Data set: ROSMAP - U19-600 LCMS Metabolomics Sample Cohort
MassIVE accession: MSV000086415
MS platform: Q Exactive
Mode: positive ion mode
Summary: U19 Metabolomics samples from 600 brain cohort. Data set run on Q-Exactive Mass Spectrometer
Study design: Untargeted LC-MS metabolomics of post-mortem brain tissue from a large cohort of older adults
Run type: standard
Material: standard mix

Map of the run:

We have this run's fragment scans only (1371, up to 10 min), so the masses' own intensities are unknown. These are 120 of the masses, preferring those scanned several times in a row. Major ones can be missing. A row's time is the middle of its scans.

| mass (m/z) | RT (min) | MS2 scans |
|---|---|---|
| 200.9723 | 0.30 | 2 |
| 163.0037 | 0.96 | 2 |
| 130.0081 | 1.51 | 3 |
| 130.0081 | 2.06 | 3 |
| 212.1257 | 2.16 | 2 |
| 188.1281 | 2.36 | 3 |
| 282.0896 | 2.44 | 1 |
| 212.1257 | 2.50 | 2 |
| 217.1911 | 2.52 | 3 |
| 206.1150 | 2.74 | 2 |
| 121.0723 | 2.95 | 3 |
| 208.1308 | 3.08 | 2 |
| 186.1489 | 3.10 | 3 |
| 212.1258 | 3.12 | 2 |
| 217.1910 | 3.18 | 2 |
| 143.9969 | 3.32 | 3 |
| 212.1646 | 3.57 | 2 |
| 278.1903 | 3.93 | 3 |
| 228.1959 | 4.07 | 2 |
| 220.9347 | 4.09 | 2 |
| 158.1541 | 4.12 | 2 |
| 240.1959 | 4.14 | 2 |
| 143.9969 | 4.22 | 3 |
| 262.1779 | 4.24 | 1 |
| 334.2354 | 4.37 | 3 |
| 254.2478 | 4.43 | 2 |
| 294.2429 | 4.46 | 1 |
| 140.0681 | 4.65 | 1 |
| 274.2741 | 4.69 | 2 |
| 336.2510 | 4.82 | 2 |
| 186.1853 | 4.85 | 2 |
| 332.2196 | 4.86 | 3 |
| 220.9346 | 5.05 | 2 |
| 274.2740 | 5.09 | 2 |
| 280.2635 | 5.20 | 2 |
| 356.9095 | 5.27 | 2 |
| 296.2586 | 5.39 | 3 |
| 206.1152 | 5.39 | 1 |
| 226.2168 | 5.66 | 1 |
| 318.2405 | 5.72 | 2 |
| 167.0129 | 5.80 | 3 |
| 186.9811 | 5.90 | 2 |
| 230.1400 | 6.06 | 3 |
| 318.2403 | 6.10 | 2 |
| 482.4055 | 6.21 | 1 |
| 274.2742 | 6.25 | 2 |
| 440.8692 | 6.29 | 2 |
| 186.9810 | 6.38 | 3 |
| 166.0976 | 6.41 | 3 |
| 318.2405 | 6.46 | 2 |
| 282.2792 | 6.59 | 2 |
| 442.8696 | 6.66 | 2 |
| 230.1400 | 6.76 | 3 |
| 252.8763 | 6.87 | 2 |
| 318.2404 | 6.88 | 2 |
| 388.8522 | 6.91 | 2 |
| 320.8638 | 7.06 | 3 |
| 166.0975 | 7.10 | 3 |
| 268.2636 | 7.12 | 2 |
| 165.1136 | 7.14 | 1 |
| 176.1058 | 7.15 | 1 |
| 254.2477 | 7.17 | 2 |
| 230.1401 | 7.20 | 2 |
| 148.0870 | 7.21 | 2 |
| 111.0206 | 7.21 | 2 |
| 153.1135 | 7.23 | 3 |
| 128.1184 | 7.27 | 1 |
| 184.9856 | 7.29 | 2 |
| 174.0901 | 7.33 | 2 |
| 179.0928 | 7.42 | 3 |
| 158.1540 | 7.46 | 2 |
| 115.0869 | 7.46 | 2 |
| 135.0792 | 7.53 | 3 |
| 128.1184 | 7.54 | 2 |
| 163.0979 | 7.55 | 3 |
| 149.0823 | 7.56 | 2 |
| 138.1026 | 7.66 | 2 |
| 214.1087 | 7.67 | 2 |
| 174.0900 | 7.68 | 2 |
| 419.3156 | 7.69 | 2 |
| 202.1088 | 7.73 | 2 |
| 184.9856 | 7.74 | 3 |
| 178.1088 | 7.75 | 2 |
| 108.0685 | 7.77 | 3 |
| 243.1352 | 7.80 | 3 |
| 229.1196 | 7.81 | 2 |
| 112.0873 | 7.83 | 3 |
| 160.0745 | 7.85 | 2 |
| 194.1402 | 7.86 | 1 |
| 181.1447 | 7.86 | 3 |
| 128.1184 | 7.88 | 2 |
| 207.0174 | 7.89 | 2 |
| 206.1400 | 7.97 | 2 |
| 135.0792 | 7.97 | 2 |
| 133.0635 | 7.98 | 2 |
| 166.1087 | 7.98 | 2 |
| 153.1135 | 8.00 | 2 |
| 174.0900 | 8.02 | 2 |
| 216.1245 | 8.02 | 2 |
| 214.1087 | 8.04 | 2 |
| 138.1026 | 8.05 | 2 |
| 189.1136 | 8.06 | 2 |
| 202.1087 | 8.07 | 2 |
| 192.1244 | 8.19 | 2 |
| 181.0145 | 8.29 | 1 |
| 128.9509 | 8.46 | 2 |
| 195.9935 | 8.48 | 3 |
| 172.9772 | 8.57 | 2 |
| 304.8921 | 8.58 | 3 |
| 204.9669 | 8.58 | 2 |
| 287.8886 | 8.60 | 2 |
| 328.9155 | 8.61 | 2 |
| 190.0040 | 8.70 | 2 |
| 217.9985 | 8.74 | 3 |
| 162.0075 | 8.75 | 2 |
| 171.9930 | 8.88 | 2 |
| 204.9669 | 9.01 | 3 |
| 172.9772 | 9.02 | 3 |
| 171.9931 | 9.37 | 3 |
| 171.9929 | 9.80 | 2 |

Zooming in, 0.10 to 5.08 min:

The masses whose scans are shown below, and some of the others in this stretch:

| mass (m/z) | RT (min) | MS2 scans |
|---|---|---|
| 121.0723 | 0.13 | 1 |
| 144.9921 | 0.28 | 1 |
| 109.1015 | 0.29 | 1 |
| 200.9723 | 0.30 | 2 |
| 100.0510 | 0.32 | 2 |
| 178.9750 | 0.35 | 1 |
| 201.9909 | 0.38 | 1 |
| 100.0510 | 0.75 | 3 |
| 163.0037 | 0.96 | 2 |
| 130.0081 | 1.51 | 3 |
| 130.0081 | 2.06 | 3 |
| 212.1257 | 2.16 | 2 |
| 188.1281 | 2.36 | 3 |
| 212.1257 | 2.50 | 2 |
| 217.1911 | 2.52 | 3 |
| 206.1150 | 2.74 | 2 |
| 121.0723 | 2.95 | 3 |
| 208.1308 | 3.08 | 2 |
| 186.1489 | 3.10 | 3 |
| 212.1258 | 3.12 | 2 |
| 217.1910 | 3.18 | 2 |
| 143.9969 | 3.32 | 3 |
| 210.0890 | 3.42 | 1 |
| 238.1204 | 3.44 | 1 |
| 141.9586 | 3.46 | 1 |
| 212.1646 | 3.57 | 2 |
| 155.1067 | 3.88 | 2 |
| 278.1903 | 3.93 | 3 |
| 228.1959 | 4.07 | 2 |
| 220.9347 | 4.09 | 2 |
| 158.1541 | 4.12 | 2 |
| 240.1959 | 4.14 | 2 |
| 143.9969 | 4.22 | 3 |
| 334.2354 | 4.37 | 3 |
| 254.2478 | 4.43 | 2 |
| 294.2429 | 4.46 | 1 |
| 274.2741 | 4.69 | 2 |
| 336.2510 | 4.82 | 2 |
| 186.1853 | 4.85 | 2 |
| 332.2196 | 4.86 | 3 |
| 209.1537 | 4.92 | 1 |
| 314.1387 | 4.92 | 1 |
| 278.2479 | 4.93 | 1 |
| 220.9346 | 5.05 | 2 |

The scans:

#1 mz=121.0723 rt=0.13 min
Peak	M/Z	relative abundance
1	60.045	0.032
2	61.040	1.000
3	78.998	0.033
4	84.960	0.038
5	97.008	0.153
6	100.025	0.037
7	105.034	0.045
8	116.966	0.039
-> Tentative composition C2H9N4O2+. (p = 0.90)

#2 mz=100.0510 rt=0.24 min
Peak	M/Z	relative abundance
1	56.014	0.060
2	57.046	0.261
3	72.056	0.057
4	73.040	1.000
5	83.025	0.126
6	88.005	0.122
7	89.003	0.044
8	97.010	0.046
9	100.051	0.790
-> C3H6N3O+; most likely C3H5N3O as [M+H]+. No structure assigned. (p = 0.89).
Annotated peaks:
m/z 100.051 C3H6N3O+ (precursor)
m/z 83.025 C3H3N2O+
m/z 73.040 C2H5N2O+
m/z 57.046 C2H5N2+
m/z 56.014 C2H2NO+

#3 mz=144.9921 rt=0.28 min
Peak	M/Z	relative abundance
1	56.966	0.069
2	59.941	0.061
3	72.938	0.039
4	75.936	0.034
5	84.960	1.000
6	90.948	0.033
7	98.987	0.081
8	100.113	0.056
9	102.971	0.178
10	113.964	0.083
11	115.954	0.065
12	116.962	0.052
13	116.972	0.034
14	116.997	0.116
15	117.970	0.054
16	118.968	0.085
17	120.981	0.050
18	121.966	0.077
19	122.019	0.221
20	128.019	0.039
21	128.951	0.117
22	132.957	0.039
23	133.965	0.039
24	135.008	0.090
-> Likely inorganic or metal-containing ion. (p = 0.80)

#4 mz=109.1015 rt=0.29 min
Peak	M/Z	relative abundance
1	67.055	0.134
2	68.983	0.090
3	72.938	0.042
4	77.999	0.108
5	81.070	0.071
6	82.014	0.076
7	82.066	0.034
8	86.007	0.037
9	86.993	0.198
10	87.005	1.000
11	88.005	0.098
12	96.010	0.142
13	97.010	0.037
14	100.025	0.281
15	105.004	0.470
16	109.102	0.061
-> Tentative composition C8H13+. May be an in-source fragment. Some main peaks are unassigned, so the spectrum may be mixed.

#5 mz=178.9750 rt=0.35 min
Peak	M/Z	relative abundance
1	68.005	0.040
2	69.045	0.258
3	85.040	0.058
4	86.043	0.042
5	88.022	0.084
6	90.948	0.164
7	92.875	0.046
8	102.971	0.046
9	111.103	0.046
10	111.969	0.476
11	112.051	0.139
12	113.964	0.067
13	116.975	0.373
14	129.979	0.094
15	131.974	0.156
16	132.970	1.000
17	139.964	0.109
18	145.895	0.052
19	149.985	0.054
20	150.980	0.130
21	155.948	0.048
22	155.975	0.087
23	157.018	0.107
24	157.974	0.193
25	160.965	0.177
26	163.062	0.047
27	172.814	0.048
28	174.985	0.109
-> Likely inorganic or metal-containing ion. (p = 0.80)

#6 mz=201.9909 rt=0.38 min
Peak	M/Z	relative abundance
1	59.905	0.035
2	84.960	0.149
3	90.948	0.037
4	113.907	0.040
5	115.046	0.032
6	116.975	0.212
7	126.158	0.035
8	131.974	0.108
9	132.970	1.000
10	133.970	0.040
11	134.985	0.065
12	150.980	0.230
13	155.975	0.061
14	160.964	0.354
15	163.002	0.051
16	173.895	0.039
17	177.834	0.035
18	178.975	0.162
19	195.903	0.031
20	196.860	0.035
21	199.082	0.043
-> Likely inorganic or metal-containing ion. (p = 0.80)

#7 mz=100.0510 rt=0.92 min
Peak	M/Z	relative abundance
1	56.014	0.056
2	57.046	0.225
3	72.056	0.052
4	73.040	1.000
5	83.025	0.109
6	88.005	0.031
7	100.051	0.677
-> C3H6N3O+; most likely C3H5N3O as [M+H]+. No structure assigned. (p = 0.96).
Annotated peaks:
m/z 100.051 C3H6N3O+ (precursor)
m/z 83.025 C3H3N2O+
m/z 73.040 C2H5N2O+
m/z 57.046 C2H5N2+
m/z 56.014 C2H2NO+
Ranked candidates for C3H5N3O [M+H]+:
cyanomethylurea, N#CCNC(N)=O 0.16
5-amino-1H-imidazol-4-ol, Nc1[nH]cnc1O 0.07
N=C1OC(=N)C1N (in silico) 0.06
4-amino-1,3-dihydroimidazol-2-one, Nc1c[nH]c(=O)[nH]1 0.05
2,5-dihydro-1H-1,3,5-triazin-6-one, O=C1NC=NCN1 0.05
none of these 0.61

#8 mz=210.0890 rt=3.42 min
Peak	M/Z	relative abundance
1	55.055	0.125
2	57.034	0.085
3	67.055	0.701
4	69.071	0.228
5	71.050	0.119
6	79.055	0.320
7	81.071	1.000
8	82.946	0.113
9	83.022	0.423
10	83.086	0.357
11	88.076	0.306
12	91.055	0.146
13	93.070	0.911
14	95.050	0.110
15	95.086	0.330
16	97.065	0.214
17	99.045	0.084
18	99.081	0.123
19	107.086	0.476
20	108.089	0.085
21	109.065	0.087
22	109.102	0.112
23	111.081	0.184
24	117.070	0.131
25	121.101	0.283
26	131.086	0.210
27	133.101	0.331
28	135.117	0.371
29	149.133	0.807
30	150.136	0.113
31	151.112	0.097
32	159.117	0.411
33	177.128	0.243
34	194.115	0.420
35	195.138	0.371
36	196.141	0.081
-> Tentative composition C9H17KNO2+. Another ion of the same compound would help confirm this. (p = 0.89).
Annotated peaks:
m/z 121.101 C9H13+
m/z 117.070 C9H9+
m/z 111.081 C7H11O+
m/z 109.102 C8H13+
m/z 109.065 C7H9O+
m/z 107.086 C8H11+
m/z 99.081 C6H11O+
m/z 99.045 C5H7O2+
m/z 97.065 C6H9O+
m/z 95.086 C7H11+
m/z 95.050 C6H7O+
m/z 93.070 C7H9+
m/z 91.055 C7H7+
m/z 88.076 C4H10NO+
m/z 83.086 C6H11+
m/z 81.071 C6H9+
m/z 79.055 C6H7+
m/z 71.050 C4H7O+
m/z 69.071 C5H9+
m/z 67.055 C5H7+
m/z 57.034 C3H5O+
m/z 55.055 C4H7+

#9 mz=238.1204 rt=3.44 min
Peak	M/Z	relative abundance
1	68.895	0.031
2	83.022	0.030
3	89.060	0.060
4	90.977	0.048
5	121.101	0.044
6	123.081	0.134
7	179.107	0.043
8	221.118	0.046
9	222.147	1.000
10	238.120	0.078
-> Tentative composition C11H21KNO2+. Another ion of the same compound would help confirm this. Some main peaks are unassigned, so the spectrum may be mixed.

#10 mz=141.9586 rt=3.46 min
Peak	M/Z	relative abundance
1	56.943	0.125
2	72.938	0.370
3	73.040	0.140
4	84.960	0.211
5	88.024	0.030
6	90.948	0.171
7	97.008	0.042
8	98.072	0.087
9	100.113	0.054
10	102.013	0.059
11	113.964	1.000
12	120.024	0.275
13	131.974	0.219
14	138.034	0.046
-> Likely iron adduct ion: FeC3H4NO2+. (p = 0.97)

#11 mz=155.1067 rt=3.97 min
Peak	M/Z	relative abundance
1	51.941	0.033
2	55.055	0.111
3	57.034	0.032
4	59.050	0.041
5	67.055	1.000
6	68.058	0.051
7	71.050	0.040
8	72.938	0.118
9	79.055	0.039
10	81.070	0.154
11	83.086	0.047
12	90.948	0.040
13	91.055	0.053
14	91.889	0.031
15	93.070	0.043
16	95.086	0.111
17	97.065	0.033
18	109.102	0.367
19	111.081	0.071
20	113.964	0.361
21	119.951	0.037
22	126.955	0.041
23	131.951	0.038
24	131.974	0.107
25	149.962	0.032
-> C9H15O2+; most likely C9H14O2 as [M+H]+. No structure assigned. (p = 0.91).
Annotated peaks:
m/z 111.081 C7H11O+
m/z 109.102 C8H13+
m/z 95.086 C7H11+
m/z 93.070 C7H9+
m/z 91.055 C7H7+
m/z 83.086 C6H11+
m/z 81.070 C6H9+
m/z 67.055 C5H7+
m/z 59.050 C3H7O+
m/z 55.055 C4H7+

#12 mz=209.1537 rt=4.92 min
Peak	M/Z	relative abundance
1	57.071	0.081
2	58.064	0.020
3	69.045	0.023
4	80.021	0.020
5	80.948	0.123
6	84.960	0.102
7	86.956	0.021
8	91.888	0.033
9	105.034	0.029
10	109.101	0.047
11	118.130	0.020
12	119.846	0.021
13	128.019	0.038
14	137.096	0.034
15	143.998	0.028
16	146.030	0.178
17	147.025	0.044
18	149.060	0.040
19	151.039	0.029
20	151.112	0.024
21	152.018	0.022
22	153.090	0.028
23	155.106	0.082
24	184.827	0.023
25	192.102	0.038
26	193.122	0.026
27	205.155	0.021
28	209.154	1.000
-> Ion formula C13H21O2+; adduct and structure open. This scan alone may not settle the call.

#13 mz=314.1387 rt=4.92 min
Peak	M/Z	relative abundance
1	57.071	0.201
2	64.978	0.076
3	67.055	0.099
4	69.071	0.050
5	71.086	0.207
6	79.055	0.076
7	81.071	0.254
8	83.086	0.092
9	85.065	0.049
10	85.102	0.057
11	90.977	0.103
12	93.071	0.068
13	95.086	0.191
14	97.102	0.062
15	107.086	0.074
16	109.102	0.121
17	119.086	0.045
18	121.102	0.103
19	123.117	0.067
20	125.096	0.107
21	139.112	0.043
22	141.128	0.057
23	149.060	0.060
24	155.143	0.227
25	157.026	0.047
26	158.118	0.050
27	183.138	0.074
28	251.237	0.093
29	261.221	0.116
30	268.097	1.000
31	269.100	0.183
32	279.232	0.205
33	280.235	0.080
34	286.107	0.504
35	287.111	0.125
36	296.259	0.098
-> [M+H]+ of C18H19NO4; best candidate, uncertain: Coumarin 314, CCOC(=O)c1cc2cc3c4c(c2oc1=O)CCCN4CCC3. (p = 0.59).
Annotated peaks:
m/z 268.097 C16H14NO3+
m/z 149.060 C9H9O2+
m/z 139.112 C9H15O+
m/z 125.096 C8H13O+
m/z 123.117 C9H15+
m/z 121.102 C9H13+
m/z 119.086 C9H11+
m/z 109.102 C8H13+
m/z 107.086 C8H11+
m/z 97.102 C7H13+
m/z 95.086 C7H11+
m/z 93.071 C7H9+
m/z 85.102 C6H13+
m/z 85.065 C5H9O+
m/z 83.086 C6H11+
m/z 81.071 C6H9+
m/z 79.055 C6H7+
m/z 71.086 C5H11+
m/z 69.071 C5H9+
m/z 67.055 C5H7+
m/z 57.071 C4H9+
Ranked candidates for C18H19NO4 [M+H]+:
Coumarin 314, CCOC(=O)c1cc2cc3c4c(c2oc1=O)CCCN4CCC3 0.59
CCOC(=O)c1ccc(N2C(=O)C3CC=C(C)CC3C2=O)cc1 0.03
none of these 0.38

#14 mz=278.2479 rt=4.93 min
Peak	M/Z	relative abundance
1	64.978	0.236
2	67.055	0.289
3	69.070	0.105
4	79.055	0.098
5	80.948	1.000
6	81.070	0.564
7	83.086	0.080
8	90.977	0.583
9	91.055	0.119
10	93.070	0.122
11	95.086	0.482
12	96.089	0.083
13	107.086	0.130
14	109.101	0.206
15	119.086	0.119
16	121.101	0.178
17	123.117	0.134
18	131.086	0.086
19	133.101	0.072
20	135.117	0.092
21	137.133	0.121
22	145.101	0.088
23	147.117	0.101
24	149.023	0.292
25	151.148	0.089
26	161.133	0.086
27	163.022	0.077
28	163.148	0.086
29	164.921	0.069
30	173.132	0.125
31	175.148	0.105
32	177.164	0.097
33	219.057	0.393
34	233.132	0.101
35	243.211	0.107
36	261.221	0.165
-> Tentative composition C18H32NO+.

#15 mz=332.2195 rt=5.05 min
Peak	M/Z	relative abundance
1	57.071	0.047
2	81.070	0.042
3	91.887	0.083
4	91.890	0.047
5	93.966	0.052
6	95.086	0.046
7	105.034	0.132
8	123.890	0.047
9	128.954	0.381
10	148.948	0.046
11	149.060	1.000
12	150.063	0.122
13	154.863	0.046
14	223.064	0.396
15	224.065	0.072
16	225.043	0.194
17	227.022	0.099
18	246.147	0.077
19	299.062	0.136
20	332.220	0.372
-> Likely metal adduct ion. (p = 0.82)

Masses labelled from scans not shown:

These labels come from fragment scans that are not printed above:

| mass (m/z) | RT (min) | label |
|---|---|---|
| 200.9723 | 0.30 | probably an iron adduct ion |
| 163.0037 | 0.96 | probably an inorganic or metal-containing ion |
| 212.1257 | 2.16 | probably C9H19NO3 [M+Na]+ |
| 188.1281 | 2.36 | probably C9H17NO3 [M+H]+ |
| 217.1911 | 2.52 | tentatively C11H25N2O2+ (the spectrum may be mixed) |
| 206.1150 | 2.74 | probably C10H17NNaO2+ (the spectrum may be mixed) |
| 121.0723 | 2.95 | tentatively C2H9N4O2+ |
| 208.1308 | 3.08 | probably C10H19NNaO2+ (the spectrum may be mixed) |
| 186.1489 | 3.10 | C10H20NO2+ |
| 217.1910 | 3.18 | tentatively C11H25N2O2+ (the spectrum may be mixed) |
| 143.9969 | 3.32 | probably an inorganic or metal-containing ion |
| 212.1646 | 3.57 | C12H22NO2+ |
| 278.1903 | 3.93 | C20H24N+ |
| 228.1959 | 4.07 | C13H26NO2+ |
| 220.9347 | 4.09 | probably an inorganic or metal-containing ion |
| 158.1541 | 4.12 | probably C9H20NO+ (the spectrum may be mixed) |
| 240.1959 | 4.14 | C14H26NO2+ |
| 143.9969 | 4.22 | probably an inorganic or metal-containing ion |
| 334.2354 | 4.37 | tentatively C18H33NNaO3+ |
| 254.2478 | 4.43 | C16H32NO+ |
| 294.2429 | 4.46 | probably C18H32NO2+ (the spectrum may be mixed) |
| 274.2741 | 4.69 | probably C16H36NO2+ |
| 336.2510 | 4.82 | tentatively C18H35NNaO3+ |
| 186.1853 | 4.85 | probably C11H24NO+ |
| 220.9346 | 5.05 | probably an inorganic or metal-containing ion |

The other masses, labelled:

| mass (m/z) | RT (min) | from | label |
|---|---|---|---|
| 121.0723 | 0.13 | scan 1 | tentatively C2H9N4O2+ |
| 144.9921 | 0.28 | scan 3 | probably an inorganic or metal-containing ion |
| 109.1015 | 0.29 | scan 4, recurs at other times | tentatively C8H13+ (the spectrum may be mixed) (perhaps background, or a peak's tail) |
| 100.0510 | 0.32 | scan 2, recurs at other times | probably C3H5N3O [M+H]+ (perhaps background, or a peak's tail) |
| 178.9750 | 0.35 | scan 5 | probably an inorganic or metal-containing ion |
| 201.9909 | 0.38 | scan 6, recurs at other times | probably an inorganic or metal-containing ion (perhaps background, or a peak's tail) |
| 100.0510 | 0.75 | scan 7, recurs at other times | probably C3H5N3O [M+H]+ (perhaps background, or a peak's tail) |
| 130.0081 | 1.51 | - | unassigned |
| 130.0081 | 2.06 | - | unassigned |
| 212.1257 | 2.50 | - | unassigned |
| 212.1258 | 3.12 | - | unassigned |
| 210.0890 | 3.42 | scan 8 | tentatively C9H17KNO2+ |
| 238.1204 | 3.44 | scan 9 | tentatively C11H21KNO2+ (the spectrum may be mixed) |
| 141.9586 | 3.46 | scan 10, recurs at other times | probably an iron adduct ion (perhaps background, or a peak's tail) |
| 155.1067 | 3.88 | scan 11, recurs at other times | probably C9H14O2 [M+H]+ (perhaps background, or a peak's tail) |
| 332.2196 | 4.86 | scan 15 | probably a metal adduct ion |
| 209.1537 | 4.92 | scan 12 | probably C13H21O2+ |
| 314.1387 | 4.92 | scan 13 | tentatively Coumarin 314, C18H19NO4 [M+H]+, usually a lab contaminant |
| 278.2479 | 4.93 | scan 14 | tentatively C18H32NO+ |